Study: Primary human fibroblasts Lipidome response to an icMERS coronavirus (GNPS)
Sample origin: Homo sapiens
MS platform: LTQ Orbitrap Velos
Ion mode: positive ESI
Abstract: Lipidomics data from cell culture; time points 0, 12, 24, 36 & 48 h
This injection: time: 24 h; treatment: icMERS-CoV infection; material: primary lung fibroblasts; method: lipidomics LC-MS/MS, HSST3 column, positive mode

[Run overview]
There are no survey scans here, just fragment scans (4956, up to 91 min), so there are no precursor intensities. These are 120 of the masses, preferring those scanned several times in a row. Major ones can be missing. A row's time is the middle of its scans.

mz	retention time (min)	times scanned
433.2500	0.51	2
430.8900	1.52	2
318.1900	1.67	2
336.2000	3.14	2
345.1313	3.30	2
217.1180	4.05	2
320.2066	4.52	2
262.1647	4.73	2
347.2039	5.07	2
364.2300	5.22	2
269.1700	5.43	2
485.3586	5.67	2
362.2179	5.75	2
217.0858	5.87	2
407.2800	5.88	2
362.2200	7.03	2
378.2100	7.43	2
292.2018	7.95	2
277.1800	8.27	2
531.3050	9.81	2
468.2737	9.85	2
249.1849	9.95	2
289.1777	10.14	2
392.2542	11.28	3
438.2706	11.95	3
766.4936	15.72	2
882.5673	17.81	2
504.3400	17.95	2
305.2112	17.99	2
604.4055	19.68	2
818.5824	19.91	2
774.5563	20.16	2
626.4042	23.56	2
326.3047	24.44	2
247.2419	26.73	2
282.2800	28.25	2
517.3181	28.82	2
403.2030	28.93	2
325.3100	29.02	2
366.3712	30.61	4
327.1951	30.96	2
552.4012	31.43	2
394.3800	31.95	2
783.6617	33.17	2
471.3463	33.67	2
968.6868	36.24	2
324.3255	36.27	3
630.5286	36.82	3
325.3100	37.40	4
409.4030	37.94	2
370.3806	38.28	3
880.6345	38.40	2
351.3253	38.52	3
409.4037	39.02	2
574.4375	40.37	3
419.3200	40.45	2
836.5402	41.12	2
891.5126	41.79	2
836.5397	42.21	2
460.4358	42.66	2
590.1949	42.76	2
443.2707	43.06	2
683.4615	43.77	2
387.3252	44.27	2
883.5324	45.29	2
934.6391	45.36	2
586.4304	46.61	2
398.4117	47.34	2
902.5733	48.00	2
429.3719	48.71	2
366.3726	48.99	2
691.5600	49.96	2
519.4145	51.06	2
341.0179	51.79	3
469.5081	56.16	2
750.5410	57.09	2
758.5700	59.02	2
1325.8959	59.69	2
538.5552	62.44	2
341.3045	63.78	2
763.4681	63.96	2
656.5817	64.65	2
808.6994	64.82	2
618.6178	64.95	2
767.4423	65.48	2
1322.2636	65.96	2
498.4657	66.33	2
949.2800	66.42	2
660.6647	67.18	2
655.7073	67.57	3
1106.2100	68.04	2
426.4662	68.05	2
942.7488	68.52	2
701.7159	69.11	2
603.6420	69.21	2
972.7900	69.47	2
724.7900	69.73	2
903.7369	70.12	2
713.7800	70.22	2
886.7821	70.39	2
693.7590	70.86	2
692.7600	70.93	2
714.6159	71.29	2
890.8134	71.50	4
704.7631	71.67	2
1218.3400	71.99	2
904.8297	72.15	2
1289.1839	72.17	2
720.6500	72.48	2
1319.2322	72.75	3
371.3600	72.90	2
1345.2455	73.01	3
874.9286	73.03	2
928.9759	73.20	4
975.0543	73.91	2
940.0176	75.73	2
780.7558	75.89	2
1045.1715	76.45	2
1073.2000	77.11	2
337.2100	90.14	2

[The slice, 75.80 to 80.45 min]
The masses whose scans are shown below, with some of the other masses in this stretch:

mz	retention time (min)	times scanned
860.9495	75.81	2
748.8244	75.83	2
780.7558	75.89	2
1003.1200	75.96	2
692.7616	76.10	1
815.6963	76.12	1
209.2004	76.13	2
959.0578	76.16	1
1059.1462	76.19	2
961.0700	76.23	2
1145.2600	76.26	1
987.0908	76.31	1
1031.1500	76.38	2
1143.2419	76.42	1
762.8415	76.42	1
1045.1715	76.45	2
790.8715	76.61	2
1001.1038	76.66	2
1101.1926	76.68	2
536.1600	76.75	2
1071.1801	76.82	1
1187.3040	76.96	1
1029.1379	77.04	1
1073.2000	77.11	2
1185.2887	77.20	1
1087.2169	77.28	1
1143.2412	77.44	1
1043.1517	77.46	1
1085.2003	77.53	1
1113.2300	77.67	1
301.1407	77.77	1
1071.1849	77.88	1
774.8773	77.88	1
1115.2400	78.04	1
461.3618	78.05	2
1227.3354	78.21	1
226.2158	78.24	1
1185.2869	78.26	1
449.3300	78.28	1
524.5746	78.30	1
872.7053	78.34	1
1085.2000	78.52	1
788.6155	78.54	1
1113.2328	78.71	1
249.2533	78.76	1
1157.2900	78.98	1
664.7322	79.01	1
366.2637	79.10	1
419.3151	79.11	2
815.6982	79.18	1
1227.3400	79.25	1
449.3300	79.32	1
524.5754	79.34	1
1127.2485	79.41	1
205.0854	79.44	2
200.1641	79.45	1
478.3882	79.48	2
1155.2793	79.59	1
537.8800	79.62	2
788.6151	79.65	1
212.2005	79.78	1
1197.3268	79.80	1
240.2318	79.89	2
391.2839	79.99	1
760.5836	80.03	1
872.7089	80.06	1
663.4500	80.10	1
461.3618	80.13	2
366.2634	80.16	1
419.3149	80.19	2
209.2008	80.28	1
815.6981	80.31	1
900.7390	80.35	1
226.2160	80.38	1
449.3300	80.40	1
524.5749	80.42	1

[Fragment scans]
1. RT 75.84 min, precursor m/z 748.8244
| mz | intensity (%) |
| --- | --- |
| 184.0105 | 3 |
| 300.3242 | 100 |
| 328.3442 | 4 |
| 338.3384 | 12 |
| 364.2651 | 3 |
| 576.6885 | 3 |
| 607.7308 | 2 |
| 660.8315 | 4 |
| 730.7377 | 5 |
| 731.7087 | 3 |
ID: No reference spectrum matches. Ranked ion formulas (unconfirmed): C51H106NO+, score 0.10.

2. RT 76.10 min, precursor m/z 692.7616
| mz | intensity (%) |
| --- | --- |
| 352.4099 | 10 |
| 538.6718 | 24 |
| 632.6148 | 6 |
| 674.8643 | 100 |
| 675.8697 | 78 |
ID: Likely inorganic or metal-containing ion.

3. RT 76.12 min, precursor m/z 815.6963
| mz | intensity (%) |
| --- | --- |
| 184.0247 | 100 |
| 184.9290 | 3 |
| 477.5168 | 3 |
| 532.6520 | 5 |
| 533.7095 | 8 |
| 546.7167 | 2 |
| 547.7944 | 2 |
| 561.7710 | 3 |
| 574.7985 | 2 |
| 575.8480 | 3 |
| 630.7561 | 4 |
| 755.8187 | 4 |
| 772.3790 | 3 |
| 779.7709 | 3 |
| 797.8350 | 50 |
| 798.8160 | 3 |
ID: Ion formula probably C47H96N2O6P+. A better scan would help confirm this.

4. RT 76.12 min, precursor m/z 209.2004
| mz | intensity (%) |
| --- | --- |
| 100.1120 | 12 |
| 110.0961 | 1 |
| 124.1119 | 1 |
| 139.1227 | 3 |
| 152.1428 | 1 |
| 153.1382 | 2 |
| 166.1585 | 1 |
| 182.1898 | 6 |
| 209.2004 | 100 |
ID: Likely formula C13H24N2 ([M+H]+, ion C13H25N2+).
Peak assignments: 209.2004 = precursor | 182.1898 = C12H24N+ (HCN lost) | 166.1585 = C11H20N+ (C2H5N lost) | 153.1382 = C9H17N2+ (C4H8 lost) | 152.1428 = C10H18N+ (C3H7N lost) | 139.1227 = C8H15N2+ (C5H10 lost) | 124.1119 = C8H14N+ (C5H11N lost) | 110.0961 = C7H12N+ (C6H13N lost) | 100.1120 = C6H14N+

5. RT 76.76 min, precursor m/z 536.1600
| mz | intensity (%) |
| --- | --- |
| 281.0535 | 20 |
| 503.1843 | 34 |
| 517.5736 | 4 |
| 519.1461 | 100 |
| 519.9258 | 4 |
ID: Likely siloxane background ion. A better scan would help confirm this.

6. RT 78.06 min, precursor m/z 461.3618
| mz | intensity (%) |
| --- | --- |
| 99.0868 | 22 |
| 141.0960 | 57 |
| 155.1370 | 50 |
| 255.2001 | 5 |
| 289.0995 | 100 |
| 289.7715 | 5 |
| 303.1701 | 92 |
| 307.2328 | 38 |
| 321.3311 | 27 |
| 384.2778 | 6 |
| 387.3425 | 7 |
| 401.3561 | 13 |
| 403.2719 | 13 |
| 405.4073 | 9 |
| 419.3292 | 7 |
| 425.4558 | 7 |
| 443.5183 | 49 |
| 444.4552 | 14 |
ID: Composition C29H49O4+; not identified further. A better scan would help confirm this. Some main peaks are unassigned, so the spectrum may be mixed.

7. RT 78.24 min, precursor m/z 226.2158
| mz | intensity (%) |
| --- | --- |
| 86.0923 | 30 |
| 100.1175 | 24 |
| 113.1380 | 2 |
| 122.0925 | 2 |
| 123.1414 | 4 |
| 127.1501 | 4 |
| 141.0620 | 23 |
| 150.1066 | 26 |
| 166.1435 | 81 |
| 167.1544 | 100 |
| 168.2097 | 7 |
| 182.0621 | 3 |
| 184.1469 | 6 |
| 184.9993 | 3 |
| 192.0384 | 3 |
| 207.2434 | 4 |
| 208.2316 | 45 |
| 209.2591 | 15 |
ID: Ion formula probably C14H28NO+. A better scan would help confirm this. Some main peaks are unassigned, so the spectrum may be mixed.

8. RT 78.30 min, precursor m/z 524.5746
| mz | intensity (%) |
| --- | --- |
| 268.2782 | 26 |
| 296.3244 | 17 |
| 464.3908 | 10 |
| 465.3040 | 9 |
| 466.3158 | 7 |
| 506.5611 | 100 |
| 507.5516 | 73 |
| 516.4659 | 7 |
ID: Ion formula probably C35H74NO+.

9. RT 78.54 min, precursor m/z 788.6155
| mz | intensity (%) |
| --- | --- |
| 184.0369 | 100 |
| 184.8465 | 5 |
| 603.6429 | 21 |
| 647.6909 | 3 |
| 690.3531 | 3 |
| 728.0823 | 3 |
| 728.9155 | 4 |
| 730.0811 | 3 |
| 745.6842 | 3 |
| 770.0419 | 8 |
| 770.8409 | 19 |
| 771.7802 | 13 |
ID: Likely formula C44H86NO8P ([M+H]+, ion C44H87NO8P+). A better scan would help confirm this.
Peak assignments: 603.6429 = C42H83O+ | 184.0369 = C4H11NO5P+

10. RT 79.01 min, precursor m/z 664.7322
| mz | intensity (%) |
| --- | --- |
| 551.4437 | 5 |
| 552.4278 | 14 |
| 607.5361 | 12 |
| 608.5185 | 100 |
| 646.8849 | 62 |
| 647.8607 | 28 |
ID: Likely inorganic or metal-containing ion.

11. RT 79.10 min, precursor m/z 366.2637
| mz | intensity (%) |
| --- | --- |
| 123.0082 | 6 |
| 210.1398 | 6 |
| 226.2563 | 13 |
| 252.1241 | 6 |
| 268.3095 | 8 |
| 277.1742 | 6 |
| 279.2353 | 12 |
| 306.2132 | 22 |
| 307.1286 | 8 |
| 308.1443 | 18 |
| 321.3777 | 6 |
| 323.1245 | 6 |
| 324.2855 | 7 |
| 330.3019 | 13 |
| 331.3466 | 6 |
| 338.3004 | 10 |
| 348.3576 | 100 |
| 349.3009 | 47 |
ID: Ion formula probably C21H36NO4+. A better scan would help confirm this. Some main peaks are unassigned, so the spectrum may be mixed.

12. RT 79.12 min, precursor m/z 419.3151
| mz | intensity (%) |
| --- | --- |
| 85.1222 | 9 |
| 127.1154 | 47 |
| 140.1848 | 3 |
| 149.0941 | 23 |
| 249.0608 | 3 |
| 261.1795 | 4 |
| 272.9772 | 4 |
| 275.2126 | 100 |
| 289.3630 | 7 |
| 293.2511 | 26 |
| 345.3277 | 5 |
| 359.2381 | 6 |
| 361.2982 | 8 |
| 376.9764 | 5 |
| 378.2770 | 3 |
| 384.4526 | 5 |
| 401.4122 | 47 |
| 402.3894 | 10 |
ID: Ion formula probably C26H43O4+. Some main peaks are unassigned, so the spectrum may be mixed.

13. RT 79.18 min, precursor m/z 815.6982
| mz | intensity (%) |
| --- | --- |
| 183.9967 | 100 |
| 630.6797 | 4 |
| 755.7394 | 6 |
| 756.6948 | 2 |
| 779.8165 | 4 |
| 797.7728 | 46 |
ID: Ion formula probably C47H96N2O6P+. A better scan would help confirm this. Some main peaks are unassigned, so the spectrum may be mixed.

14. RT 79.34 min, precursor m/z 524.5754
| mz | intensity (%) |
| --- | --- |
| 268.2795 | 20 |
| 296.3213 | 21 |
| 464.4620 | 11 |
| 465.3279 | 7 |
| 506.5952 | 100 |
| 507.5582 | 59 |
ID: Ion formula probably C35H74NO+.

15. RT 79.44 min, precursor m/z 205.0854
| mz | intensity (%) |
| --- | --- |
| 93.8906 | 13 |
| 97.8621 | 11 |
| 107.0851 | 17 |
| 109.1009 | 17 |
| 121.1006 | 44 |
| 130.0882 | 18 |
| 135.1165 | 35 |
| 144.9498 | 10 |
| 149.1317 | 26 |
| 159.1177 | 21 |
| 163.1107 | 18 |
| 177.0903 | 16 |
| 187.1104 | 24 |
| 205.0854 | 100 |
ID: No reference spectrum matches. No confident formula. Precursor loses CO to 177.0903. Small ions: 107.0851 C8H11+.

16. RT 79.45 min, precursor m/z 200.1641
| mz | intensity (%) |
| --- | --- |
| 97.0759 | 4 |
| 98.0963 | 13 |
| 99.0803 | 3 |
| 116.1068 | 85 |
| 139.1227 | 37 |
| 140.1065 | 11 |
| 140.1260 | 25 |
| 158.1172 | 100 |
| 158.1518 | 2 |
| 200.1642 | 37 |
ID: Likely formula C11H21NO2 ([M+H]+, ion C11H22NO2+).
Peak assignments: 200.1642 = precursor | 158.1172 = C8H16NO2+ (C3H6 lost) | 140.1065 = C8H14NO+ (C3H8O lost) | 116.1068 = C6H14NO+ (C5H8O lost) | 98.0963 = C6H12N+

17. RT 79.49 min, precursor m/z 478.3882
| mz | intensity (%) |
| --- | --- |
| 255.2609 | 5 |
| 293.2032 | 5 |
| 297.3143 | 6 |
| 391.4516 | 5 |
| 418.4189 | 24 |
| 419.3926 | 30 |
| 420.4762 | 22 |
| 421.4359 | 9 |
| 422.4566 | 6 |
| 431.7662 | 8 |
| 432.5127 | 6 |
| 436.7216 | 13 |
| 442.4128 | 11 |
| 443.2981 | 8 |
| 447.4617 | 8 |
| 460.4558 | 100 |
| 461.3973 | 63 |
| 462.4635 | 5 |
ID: Composition C29H52NO4+; not identified further. A better scan would help confirm this. Some main peaks are unassigned, so the spectrum may be mixed.

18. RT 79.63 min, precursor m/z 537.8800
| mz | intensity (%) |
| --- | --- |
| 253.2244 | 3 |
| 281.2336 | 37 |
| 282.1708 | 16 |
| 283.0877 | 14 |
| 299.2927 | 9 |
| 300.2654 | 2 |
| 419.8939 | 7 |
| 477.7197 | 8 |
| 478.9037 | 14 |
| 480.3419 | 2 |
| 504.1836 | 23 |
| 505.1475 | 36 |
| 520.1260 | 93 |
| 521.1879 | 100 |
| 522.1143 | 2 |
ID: Likely inorganic or metal-containing ion. A better scan would help confirm this.

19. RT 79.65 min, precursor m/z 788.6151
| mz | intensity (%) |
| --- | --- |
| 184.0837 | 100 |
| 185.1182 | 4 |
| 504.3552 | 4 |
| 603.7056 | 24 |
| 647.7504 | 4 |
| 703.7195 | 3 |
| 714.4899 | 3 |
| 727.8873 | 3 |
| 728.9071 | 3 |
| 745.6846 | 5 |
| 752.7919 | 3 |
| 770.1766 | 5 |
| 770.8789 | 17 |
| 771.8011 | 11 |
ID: Ion formula probably C44H87NO8P+. Some main peaks are unassigned, so the spectrum may be mixed.

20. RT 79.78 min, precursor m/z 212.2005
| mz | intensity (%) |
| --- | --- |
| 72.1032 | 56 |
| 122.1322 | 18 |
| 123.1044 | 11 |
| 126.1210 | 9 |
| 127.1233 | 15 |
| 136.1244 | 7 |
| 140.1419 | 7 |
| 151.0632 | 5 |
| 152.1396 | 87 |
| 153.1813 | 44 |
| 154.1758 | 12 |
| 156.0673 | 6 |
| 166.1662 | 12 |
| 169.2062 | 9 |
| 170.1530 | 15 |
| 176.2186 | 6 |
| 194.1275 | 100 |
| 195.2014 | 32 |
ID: Likely formula C13H25NO ([M+H]+, ion C13H26NO+). Some main peaks are unassigned, so the spectrum may be mixed.

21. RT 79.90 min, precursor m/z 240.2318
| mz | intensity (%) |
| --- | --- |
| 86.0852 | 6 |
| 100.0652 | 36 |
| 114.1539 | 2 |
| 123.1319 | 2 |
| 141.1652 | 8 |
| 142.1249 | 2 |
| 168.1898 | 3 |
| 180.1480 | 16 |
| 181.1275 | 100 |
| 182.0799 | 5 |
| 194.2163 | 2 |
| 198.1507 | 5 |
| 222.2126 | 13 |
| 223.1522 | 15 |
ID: Ion formula probably C15H30NO+. Some main peaks are unassigned, so the spectrum may be mixed.

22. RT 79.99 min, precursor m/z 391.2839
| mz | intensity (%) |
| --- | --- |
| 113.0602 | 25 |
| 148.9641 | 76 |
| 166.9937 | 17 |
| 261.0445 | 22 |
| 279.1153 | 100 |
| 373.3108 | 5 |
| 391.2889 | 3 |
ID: Composition C24H39O4+; not identified further. A better scan would help confirm this. Some main peaks are unassigned, so the spectrum may be mixed.

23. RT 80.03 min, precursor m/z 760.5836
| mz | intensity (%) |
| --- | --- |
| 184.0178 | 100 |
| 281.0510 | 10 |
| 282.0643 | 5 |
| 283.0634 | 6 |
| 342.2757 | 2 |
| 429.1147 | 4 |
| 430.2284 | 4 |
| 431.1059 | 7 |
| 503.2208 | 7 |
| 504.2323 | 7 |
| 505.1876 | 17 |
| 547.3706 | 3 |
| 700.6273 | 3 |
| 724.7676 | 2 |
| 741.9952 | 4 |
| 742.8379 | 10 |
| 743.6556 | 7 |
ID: Composition C42H83NO8P+; not identified further. A better scan would help confirm this. Some main peaks are unassigned, so the spectrum may be mixed.

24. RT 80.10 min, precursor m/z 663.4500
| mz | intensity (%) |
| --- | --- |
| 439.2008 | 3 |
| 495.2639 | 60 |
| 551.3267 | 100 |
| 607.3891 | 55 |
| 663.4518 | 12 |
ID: Likely Tris(2,4-di-tert-butylphenyl)phosphate, CC(C)(C)c1ccc(OP(=O)(Oc2ccc(C(C)(C)C)cc2C(C)(C)C)Oc2ccc(C(C)(C)C)cc2C(C)(C)C)c(C(C)(C)C)c1 or a close isomer (C42H63O4P, [M+H]+). Class: Organic phosphoric acids and derivatives.
Structure candidates for C42H63O4P [M+H]+, most likely first: Tris(2,4-di-tert-butylphenyl)phosphate, CC(C)(C)c1ccc(OP(=O)(Oc2ccc(C(C)(C)C)cc2C(C)(C)C)Oc2ccc(C(C)(C)C)cc2C(C)(C)C)c(C(C)(C)C)c1 (0.49) | tris(3,5-ditert-butylphenyl) phosphate, CC(C)(C)c1cc(OP(=O)(Oc2cc(C(C)(C)C)cc(C(C)(C)C)c2)Oc2cc(C(C)(C)C)cc(C(C)(C)C)c2)cc(C(C)(C)C)c1 (0.04) | other (0.47)
Peak assignments: 663.4518 = precursor | 607.3891 = C38H56O4P+ (C4H8 lost) | 551.3267 = C34H48O4P+ | 495.2639 = C30H40O4P+

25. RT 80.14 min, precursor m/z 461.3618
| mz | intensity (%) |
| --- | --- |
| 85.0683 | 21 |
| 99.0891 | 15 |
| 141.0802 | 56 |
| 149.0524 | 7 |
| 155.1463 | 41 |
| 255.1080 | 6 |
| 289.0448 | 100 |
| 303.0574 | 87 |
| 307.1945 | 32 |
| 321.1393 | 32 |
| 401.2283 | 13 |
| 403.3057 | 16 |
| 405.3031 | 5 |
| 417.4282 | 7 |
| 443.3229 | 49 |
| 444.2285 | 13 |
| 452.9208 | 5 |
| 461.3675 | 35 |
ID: Ion formula probably C29H49O4+. A better scan would help confirm this. Some main peaks are unassigned, so the spectrum may be mixed.

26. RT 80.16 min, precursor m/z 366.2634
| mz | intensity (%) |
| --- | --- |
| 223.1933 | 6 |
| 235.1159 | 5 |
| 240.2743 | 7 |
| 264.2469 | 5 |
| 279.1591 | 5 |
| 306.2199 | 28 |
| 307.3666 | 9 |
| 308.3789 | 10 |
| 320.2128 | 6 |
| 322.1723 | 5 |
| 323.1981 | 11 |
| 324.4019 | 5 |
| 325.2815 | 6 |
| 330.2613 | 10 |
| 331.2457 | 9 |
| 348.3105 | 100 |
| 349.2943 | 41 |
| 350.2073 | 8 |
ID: Ion formula probably C21H36NO4+. A better scan would help confirm this. Some main peaks are unassigned, so the spectrum may be mixed.

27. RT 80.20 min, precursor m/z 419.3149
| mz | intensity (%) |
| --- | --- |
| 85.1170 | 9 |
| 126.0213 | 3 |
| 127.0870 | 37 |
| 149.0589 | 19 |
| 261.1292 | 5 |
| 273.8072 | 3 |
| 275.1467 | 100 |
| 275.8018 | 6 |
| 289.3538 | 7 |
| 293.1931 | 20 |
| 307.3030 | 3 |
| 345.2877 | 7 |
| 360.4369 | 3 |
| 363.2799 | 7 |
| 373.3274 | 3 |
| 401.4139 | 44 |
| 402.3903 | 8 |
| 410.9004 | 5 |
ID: Ion formula probably C26H43O4+. A better scan would help confirm this. Some main peaks are unassigned, so the spectrum may be mixed.

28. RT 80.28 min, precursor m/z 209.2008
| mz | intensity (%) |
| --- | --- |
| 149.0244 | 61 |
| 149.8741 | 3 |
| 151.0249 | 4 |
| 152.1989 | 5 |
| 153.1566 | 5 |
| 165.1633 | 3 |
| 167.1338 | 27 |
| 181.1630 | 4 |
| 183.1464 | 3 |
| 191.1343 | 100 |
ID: Composition C13H25N2+; not identified further. A better scan would help confirm this. Some main peaks are unassigned, so the spectrum may be mixed.

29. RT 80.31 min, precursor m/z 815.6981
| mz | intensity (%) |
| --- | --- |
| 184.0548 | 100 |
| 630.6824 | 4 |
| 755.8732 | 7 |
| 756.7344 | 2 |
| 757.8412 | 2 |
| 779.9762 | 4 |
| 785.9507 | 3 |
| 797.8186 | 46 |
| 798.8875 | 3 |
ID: Ion formula probably C47H96N2O6P+. Some main peaks are unassigned, so the spectrum may be mixed.

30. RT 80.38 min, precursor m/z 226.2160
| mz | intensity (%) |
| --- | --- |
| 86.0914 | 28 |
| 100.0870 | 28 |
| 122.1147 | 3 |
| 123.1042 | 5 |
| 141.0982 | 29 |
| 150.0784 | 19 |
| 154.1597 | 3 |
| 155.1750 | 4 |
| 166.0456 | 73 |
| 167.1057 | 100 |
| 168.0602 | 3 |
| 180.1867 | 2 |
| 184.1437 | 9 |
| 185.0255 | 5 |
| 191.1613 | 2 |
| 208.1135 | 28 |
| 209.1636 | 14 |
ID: Ion formula probably C14H28NO+. A better scan would help confirm this. Some main peaks are unassigned, so the spectrum may be mixed.

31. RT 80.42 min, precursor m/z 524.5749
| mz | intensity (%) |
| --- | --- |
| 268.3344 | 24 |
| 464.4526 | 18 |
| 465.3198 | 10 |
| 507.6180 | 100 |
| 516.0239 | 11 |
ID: Ion formula probably C35H74NO+. A better scan would help confirm this.

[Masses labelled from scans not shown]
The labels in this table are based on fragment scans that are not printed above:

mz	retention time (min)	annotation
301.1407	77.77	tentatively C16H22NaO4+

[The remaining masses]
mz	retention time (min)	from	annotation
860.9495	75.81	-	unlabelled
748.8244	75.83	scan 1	unlabelled
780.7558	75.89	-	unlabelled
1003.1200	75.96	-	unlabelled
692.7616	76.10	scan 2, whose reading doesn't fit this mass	unlabelled
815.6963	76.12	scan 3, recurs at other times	tentatively C47H96N2O6P+ (perhaps background, or a peak's tail)
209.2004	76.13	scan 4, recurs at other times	probably C13H24N2 [M+H]+ (perhaps background, or a peak's tail)
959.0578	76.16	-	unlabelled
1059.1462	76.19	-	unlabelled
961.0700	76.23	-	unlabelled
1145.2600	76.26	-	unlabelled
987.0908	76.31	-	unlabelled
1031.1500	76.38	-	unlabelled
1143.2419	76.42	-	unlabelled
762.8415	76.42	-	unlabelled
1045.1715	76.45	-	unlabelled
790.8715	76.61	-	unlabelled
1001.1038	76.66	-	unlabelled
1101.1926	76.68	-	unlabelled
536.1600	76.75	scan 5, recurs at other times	probably a siloxane background ion (perhaps background, or a peak's tail)
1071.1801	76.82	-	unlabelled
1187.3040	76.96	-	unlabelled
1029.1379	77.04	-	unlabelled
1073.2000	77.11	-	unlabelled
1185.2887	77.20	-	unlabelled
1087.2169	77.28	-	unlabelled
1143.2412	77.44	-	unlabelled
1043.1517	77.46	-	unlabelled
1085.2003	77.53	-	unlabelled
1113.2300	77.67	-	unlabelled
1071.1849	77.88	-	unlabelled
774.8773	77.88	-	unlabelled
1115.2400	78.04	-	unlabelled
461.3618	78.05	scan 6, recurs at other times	probably C29H49O4+ (the spectrum may be mixed) (perhaps background, or a peak's tail)
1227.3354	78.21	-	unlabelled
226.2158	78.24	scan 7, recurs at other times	tentatively C14H28NO+ (the spectrum may be mixed) (perhaps background, or a peak's tail)
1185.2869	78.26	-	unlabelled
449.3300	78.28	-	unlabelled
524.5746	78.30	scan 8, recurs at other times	tentatively C35H74NO+ (perhaps background, or a peak's tail)
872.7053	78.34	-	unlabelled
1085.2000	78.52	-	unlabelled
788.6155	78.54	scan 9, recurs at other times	probably C44H86NO8P [M+H]+ (perhaps background, or a peak's tail)
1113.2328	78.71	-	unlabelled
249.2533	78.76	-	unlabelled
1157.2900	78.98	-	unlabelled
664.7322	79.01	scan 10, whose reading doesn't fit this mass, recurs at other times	unlabelled (perhaps background, or a peak's tail)
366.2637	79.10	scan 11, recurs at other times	tentatively C21H36NO4+ (the spectrum may be mixed) (perhaps background, or a peak's tail)
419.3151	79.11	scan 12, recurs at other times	tentatively C26H43O4+ (the spectrum may be mixed) (perhaps background, or a peak's tail)
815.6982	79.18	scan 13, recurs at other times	tentatively C47H96N2O6P+ (the spectrum may be mixed) (perhaps background, or a peak's tail)
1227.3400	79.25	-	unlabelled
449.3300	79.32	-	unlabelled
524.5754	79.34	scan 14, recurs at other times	tentatively C35H74NO+ (perhaps background, or a peak's tail)
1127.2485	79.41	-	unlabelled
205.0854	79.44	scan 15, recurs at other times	unlabelled (perhaps background, or a peak's tail)
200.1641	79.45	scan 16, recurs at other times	probably C11H21NO2 [M+H]+ (perhaps background, or a peak's tail)
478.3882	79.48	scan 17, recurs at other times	probably C29H52NO4+ (the spectrum may be mixed) (perhaps background, or a peak's tail)
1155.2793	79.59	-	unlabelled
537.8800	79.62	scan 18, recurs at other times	probably an inorganic or metal-containing ion (perhaps background, or a peak's tail)
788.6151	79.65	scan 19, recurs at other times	tentatively C44H87NO8P+ (the spectrum may be mixed) (perhaps background, or a peak's tail)
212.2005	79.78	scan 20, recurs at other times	probably C13H25NO [M+H]+ (the spectrum may be mixed) (perhaps background, or a peak's tail)
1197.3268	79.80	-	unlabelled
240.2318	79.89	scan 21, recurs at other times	tentatively C15H30NO+ (the spectrum may be mixed) (perhaps background, or a peak's tail)
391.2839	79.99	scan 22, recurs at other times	probably C24H39O4+ (the spectrum may be mixed) (perhaps background, or a peak's tail)
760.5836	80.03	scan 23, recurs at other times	probably C42H83NO8P+ (the spectrum may be mixed) (perhaps background, or a peak's tail)
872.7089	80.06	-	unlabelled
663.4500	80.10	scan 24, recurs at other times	likely Tris(2,4-di-tert-butylphenyl)phosphate or an isomer, C42H63O4P [M+H]+, usually a lab contaminant (perhaps background, or a peak's tail)
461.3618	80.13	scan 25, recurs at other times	tentatively C29H49O4+ (the spectrum may be mixed) (perhaps background, or a peak's tail)
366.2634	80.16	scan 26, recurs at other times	tentatively C21H36NO4+ (the spectrum may be mixed) (perhaps background, or a peak's tail)
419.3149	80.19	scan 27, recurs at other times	tentatively C26H43O4+ (the spectrum may be mixed) (perhaps background, or a peak's tail)
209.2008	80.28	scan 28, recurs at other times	probably C13H25N2+ (the spectrum may be mixed) (perhaps background, or a peak's tail)
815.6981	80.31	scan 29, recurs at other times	tentatively C47H96N2O6P+ (the spectrum may be mixed) (perhaps background, or a peak's tail)
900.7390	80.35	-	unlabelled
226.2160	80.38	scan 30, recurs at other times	tentatively C14H28NO+ (the spectrum may be mixed) (perhaps background, or a peak's tail)
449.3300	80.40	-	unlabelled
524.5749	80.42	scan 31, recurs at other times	tentatively C35H74NO+ (perhaps background, or a peak's tail)